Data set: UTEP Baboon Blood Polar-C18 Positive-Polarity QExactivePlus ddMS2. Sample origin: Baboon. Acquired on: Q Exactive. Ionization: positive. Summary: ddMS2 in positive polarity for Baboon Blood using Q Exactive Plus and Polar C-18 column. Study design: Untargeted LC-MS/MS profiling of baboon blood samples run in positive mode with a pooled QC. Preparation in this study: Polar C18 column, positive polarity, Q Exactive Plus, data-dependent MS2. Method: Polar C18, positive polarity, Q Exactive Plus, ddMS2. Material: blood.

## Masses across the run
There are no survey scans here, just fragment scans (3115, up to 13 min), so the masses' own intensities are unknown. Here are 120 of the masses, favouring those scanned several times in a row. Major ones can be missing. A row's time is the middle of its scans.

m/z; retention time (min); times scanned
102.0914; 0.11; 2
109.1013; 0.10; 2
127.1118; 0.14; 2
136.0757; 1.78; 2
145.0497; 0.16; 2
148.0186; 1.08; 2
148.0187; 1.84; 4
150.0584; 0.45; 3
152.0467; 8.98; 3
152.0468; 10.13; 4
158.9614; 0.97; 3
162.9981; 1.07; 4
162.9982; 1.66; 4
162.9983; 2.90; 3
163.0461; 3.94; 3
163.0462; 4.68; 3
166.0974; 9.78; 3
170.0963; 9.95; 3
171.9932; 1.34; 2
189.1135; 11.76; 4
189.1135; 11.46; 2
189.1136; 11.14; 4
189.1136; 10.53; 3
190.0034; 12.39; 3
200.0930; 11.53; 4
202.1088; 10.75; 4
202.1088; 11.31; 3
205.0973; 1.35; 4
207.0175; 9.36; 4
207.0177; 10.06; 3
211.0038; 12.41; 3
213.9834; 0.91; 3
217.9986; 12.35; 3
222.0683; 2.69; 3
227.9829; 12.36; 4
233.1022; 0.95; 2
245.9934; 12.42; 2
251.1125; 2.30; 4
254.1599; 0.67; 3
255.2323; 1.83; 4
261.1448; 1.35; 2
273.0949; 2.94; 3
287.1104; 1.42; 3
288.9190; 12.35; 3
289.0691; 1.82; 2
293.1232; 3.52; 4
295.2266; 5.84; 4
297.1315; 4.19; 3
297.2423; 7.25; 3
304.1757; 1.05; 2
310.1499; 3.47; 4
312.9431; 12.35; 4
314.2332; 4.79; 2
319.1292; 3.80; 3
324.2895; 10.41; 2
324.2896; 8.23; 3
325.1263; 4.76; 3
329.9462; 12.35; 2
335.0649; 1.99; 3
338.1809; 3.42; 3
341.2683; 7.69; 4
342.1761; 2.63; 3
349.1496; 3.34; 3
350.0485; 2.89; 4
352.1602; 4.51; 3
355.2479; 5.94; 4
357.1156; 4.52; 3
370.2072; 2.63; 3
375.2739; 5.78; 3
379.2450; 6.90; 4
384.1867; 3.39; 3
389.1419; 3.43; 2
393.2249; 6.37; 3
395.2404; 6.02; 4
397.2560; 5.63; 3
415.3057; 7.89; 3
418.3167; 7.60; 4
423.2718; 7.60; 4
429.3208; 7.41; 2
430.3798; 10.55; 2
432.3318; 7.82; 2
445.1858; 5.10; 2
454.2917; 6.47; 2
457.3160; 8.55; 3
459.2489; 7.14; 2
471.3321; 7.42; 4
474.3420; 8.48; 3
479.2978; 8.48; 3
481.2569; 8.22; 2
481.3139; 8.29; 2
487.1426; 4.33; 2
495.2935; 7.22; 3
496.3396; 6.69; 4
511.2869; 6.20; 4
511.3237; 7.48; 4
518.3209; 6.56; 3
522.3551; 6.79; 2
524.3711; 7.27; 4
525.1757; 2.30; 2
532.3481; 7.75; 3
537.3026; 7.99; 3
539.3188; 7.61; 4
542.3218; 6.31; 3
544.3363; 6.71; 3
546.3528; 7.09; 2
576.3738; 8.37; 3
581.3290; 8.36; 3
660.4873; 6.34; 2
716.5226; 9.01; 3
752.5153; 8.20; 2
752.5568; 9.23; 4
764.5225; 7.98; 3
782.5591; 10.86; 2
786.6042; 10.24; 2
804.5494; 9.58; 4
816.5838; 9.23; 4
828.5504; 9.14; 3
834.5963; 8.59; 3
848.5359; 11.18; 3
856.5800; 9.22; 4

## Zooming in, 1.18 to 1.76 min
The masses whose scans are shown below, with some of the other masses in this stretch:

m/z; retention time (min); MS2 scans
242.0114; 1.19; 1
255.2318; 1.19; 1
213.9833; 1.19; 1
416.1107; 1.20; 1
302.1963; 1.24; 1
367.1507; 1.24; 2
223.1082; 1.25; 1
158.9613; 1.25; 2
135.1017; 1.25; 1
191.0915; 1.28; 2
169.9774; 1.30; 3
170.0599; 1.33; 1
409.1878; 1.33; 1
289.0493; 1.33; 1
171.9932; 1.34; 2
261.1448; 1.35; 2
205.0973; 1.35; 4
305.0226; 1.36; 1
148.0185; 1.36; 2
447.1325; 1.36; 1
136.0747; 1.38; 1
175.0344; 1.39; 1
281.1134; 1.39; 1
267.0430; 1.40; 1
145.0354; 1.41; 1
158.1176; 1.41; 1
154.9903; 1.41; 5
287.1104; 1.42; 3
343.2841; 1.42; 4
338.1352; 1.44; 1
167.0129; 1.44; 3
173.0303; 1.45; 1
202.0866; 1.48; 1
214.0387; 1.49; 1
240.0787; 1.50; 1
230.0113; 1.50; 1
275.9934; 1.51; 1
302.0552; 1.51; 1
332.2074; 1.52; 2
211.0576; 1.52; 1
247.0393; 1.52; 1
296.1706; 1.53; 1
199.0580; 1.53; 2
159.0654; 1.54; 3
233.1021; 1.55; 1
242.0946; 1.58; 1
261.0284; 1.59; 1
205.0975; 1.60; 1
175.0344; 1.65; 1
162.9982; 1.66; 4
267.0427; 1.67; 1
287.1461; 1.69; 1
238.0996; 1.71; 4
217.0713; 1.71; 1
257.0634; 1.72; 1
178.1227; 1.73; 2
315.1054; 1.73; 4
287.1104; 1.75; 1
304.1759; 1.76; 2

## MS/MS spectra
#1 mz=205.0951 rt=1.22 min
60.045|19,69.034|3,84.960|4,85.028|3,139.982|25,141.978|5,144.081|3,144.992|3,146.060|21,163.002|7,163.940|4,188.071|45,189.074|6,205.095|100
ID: Fragments with one fitting formula: 144.081 C10H10N+, 85.028 C4H5O2+, 69.034 C4H5O+, 60.045 C2H6NO+.

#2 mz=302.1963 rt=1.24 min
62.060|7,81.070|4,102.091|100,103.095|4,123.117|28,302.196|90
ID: Fragment formulas: 123.117 C9H15+, 102.091 C5H12NO+, 81.070 C6H9+, 62.060 C2H8NO+. Tentatively CC1(C)CC(OC(=O)CCC(=O)O)CC(C)(C)N1CCO (C15H27NO5, [M+H]+). (p = 0.66).
Chance of each structure for C15H27NO5 [M+H]+:
66% CC1(C)CC(OC(=O)CCC(=O)O)CC(C)(C)N1CCO
5% CC1(C)CC(O)CC(C)(C)N1CCOC(=O)CCC(=O)O
4% CCON1C(C)(C)CC(OC(=O)CCC(=O)O)CC1(C)C
3% CC(O)N1C(C)(C)CC(OC(=O)CCC(=O)O)CC1(C)C
22% none of these

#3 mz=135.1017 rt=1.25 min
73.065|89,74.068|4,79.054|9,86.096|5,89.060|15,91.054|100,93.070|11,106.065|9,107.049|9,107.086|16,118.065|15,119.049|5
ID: Peaks explained: 89.060 C4H9O2+, 73.065 C4H9O+. Composition C6H15O3+; not identified further.

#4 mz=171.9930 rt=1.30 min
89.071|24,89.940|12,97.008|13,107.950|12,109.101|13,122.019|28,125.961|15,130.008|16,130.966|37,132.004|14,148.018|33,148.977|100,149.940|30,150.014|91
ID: Likely inorganic or metal-containing ion. (p = 0.80)

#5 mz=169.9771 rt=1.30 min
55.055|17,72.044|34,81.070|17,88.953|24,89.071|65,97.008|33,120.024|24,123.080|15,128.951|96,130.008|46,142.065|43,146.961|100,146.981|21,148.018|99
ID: Likely inorganic or metal-containing ion. This scan alone may not settle the call. (p = 0.78)

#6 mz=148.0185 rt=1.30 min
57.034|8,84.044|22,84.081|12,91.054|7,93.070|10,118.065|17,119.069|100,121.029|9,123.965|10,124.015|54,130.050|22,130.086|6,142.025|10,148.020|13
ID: Best ion formula, uncertain: C11H2N+. May be an in-source fragment. Much of the strong signal is not assigned to this ion.

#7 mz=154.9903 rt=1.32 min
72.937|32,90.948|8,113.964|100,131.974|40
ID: Likely inorganic or metal-containing ion. (p = 0.80)

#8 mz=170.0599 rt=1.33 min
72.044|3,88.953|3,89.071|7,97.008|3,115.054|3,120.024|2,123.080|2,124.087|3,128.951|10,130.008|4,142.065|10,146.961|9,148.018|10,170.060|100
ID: Fragments: 142.065 C10H8N+, 115.054 C9H7+. Composition C11H8NO+; not identified further.

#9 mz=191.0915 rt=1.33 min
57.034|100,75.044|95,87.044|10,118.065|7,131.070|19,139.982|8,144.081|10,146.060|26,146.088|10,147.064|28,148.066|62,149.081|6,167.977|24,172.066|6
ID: Assigned product ions: 75.044 C3H7O2+, 57.034 C3H5O+. C8H15O5+; most likely C8H14O5 as [M+H]+. No structure assigned. (p = 0.74)

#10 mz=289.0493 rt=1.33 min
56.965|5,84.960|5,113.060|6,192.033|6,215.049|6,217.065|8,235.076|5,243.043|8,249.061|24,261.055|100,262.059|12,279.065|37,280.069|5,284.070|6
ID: Losses from the precursor: CO to 261.055. Fragments with one fitting formula: 113.060 C6H9O2+.

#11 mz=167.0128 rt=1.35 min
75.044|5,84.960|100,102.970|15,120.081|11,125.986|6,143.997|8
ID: Likely inorganic or metal-containing ion. (p = 0.80)

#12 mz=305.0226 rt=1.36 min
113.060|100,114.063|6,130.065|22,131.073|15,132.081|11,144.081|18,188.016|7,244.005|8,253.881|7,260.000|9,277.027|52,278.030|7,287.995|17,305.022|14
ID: Probably not a sample metabolite as such: iron adduct ion, FeC12H13N2O4+. (p = 0.62)

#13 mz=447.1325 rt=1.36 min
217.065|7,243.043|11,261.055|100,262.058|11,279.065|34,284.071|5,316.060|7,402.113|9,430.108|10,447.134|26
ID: Candidate ion formulas, none certain: C20H23N4O6S+ 0.55. Assuming C20H23N4O6S+: assigned product ions: 430.108 C20H20N3O6S+, 402.113 C19H20N3O5S+.

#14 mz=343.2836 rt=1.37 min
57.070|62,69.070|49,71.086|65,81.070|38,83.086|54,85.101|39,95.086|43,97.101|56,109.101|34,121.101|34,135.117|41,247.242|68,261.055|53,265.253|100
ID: Peaks explained: 265.253 C18H33O+, 247.242 C18H31+, 71.086 C5H11+, 57.070 C4H9+. Tentatively 9-acetyloxyoctadecanoic acid, CCCCCCCCCC(CCCCCCCC(=O)O)OC(C)=O or a related isomer (C20H38O4, [M+H]+). (p = 0.52).
Chance of each structure for C20H38O4 [M+H]+:
5% 9-acetyloxyoctadecanoic acid, CCCCCCCCCC(CCCCCCCC(=O)O)OC(C)=O
5% 12-acetyloxyoctadecanoic acid, CCCCCCC(CCCCCCCCCCC(=O)O)OC(C)=O
5% 8-acetyloxyoctadecanoic acid, CCCCCCCCCCC(CCCCCCC(=O)O)OC(C)=O
3% 10-acetyloxyoctadecanoic acid, CCCCCCCCC(CCCCCCCCC(=O)O)OC(C)=O
82% none of these

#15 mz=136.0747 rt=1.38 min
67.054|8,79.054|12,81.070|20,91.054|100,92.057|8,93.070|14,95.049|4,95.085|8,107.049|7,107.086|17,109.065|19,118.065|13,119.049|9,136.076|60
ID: Losses from the precursor: H2O to 118.065, HCN to 109.065, HNCO to 93.070, CH3NO to 91.054. Fragments with one fitting formula: 118.065 C8H8N+, 109.065 C7H9O+, 93.070 C7H9+, 91.054 C7H7+, 81.070 C6H9+. Commonly read as 91.054 (benzyl or tropylium), though other structures fit.

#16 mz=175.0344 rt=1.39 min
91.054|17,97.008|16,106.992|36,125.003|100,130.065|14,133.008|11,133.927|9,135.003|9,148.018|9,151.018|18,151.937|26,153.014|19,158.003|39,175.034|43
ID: No annotation.

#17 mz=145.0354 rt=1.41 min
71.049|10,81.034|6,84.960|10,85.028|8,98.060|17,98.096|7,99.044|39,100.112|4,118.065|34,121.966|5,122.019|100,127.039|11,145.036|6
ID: Fragments with one fitting formula: 99.044 C5H7O2+, 85.028 C4H5O2+, 81.034 C5H5O+, 71.049 C4H7O+.

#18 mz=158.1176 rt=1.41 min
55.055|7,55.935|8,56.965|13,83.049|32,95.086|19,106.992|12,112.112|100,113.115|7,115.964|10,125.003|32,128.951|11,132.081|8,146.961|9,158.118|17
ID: Assigned product ions: 112.112 C7H14N+, 95.086 C7H11+, 83.049 C5H7O+, 55.055 C4H7+. C8H16NO2+; most likely C8H15NO2 as [M+H]+. No structure assigned. (p = 0.87).
Chance of each structure for C8H15NO2 [M+H]+:
49% 2-aminooct-5-enoic acid, CCC=CCCC(N)C(=O)O
51% none of these

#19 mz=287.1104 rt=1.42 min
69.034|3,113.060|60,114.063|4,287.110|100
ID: Candidate ion formulas, none certain: C17H19O2S+ 0.23; C11H20NaO7+ 0.18. Fragments with one fitting formula: 113.060 C6H9O2+, 69.034 C4H5O+.

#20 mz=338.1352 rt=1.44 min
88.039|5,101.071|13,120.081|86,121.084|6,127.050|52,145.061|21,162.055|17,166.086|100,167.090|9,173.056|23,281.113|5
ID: Fragment formulas: 173.056 C6H9N2O4+, 166.086 C9H12NO2+, 127.050 C5H7N2O2+, 120.081 C8H10N+. Tentatively Gly-Asp-Phe, NCC(=O)NC(CC(=O)O)C(=O)NC(Cc1ccccc1)C(=O)O or a related isomer (C15H19N3O6, [M+H]+). (p = 0.67)

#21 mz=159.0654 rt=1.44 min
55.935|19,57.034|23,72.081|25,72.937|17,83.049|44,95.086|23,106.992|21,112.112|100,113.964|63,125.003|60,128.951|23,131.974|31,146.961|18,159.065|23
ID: Best ion formula, uncertain: C7H11O4+. This scan alone may not settle the call. Much of the strong signal is not assigned to this ion.

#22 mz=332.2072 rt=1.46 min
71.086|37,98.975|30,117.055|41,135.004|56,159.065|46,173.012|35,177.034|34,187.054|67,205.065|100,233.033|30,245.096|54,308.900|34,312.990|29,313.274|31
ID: Fragments with one fitting formula: 117.055 C5H9O3+, 71.086 C5H11+.

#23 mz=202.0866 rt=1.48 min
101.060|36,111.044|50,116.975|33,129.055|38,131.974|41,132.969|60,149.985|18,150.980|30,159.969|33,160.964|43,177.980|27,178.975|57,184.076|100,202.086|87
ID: Losses from the precursor: H2O to 184.076.

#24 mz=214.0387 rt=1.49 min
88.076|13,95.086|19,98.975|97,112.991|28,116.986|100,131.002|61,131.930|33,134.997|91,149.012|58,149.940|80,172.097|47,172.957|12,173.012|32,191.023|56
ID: Probably not a sample metabolite as such: calcium adduct ion, CaC7H12NO4+. (p = 0.60)

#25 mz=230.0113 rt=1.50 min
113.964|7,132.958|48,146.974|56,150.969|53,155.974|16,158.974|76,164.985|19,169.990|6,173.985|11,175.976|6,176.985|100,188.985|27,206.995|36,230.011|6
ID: Likely inorganic or metal-containing ion. (p = 0.80)

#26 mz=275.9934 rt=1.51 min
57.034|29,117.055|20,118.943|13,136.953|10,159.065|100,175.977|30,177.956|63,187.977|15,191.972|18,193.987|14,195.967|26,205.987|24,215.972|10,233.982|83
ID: Likely inorganic or metal-containing ion. (p = 0.80)

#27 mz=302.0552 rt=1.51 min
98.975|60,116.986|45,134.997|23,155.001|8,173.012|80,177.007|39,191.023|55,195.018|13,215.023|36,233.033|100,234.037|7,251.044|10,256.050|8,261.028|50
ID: Likely metal adduct ion. (p = 0.68)

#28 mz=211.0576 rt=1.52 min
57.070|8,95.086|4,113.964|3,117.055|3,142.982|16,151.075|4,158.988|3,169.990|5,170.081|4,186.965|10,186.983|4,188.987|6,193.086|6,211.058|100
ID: Fragments with one fitting formula: 117.055 C5H9O3+, 57.070 C4H9+.

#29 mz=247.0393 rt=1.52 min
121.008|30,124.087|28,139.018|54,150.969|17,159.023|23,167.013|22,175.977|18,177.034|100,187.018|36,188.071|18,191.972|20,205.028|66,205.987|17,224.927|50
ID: Losses from the precursor: C2H2O to 205.028, C2H4O2 to 187.018.

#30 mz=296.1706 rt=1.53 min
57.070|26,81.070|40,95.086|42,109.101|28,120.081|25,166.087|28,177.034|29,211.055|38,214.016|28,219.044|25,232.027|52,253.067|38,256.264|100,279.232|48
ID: Fragments with one fitting formula: 95.086 C7H11+, 81.070 C6H9+, 57.070 C4H9+.

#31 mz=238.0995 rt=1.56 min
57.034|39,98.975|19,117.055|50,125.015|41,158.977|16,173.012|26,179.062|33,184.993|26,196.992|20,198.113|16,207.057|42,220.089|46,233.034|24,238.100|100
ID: Fragments: 220.089 C13H15ClN+, 207.057 C12H12ClO+. Composition C13H17ClNO+; not identified further.

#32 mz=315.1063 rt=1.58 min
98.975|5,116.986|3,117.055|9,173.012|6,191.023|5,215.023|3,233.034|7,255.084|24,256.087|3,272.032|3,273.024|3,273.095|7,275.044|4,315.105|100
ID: Best ion formula, uncertain: C12H20NaO8+. This scan alone may not settle the call.

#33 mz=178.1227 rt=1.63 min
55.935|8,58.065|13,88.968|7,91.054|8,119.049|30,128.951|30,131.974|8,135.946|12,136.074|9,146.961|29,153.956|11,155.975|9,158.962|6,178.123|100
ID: Peaks explained: 119.049 C8H7O+, 58.065 C3H8N+. C11H16NO+; most likely C11H16NO as [M]+. No structure assigned.

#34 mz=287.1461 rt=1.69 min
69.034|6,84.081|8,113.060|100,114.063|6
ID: Fragments with one fitting formula: 84.081 C5H10N+, 69.034 C4H5O+.

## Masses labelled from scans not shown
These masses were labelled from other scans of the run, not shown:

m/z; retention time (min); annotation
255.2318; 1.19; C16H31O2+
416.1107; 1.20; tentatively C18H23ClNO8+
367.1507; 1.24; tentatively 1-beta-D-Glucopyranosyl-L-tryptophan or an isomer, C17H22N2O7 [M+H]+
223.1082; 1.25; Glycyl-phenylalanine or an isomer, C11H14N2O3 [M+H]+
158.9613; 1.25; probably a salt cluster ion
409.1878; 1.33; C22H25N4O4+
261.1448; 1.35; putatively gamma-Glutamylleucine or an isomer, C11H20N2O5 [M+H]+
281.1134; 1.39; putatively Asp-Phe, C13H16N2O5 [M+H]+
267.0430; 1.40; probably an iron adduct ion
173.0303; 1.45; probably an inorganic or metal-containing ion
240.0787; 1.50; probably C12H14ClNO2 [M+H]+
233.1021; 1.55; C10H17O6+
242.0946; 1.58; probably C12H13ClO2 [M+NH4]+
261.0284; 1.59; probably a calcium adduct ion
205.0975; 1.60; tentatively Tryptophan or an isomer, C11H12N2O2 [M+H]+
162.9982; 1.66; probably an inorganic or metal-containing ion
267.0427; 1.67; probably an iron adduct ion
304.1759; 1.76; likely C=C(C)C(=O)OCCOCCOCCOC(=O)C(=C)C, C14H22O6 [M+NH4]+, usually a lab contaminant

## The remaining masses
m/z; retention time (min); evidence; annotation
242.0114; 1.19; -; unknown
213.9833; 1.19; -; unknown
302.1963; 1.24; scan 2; tentatively CC1(C)CC(OC(=O)CCC(=O)O)CC(C)(C)N1CCO, C15H27NO5 [M+H]+, usually a lab contaminant
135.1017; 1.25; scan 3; probably C6H15O3+
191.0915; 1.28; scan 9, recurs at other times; probably C8H14O5 [M+H]+ (perhaps background, or a peak's tail)
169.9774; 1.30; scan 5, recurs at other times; probably an inorganic or metal-containing ion (perhaps background, or a peak's tail)
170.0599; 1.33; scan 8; probably C11H8NO+
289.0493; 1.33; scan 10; unknown
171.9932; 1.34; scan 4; probably an inorganic or metal-containing ion
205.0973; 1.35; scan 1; unknown
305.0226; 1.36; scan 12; probably an iron adduct ion
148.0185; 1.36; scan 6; tentatively C11H2N+ (the spectrum may be mixed)
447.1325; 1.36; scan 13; unknown
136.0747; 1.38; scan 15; unknown
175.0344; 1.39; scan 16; unknown
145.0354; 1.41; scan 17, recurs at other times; unknown (perhaps background, or a peak's tail)
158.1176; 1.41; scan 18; probably C8H15NO2 [M+H]+
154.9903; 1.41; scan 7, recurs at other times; probably an inorganic or metal-containing ion (perhaps background, or a peak's tail)
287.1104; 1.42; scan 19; unknown
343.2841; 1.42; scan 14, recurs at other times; tentatively 9-acetyloxyoctadecanoic acid or an isomer, C20H38O4 [M+H]+ (perhaps background, or a peak's tail)
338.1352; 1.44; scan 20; tentatively Gly-Asp-Phe or an isomer, C15H19N3O6 [M+H]+
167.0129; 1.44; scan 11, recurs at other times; probably an inorganic or metal-containing ion (perhaps background, or a peak's tail)
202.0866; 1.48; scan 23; unknown
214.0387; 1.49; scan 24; probably a calcium adduct ion
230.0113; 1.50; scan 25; probably an inorganic or metal-containing ion
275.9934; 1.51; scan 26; probably an inorganic or metal-containing ion
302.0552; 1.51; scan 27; probably a metal adduct ion
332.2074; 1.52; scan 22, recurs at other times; unknown (perhaps background, or a peak's tail)
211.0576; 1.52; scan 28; unknown
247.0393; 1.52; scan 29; unknown
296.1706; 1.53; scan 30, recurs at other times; unknown (perhaps background, or a peak's tail)
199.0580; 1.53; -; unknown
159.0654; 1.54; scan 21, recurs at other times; tentatively C7H11O4+ (the spectrum may be mixed) (perhaps background, or a peak's tail)
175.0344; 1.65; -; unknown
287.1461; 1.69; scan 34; unknown
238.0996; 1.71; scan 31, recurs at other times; probably C13H17ClNO+ (perhaps background, or a peak's tail)
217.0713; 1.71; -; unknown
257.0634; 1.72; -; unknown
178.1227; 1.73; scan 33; probably C11H16NO [M]+
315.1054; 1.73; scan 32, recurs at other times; tentatively C12H20NaO8+ (perhaps background, or a peak's tail)
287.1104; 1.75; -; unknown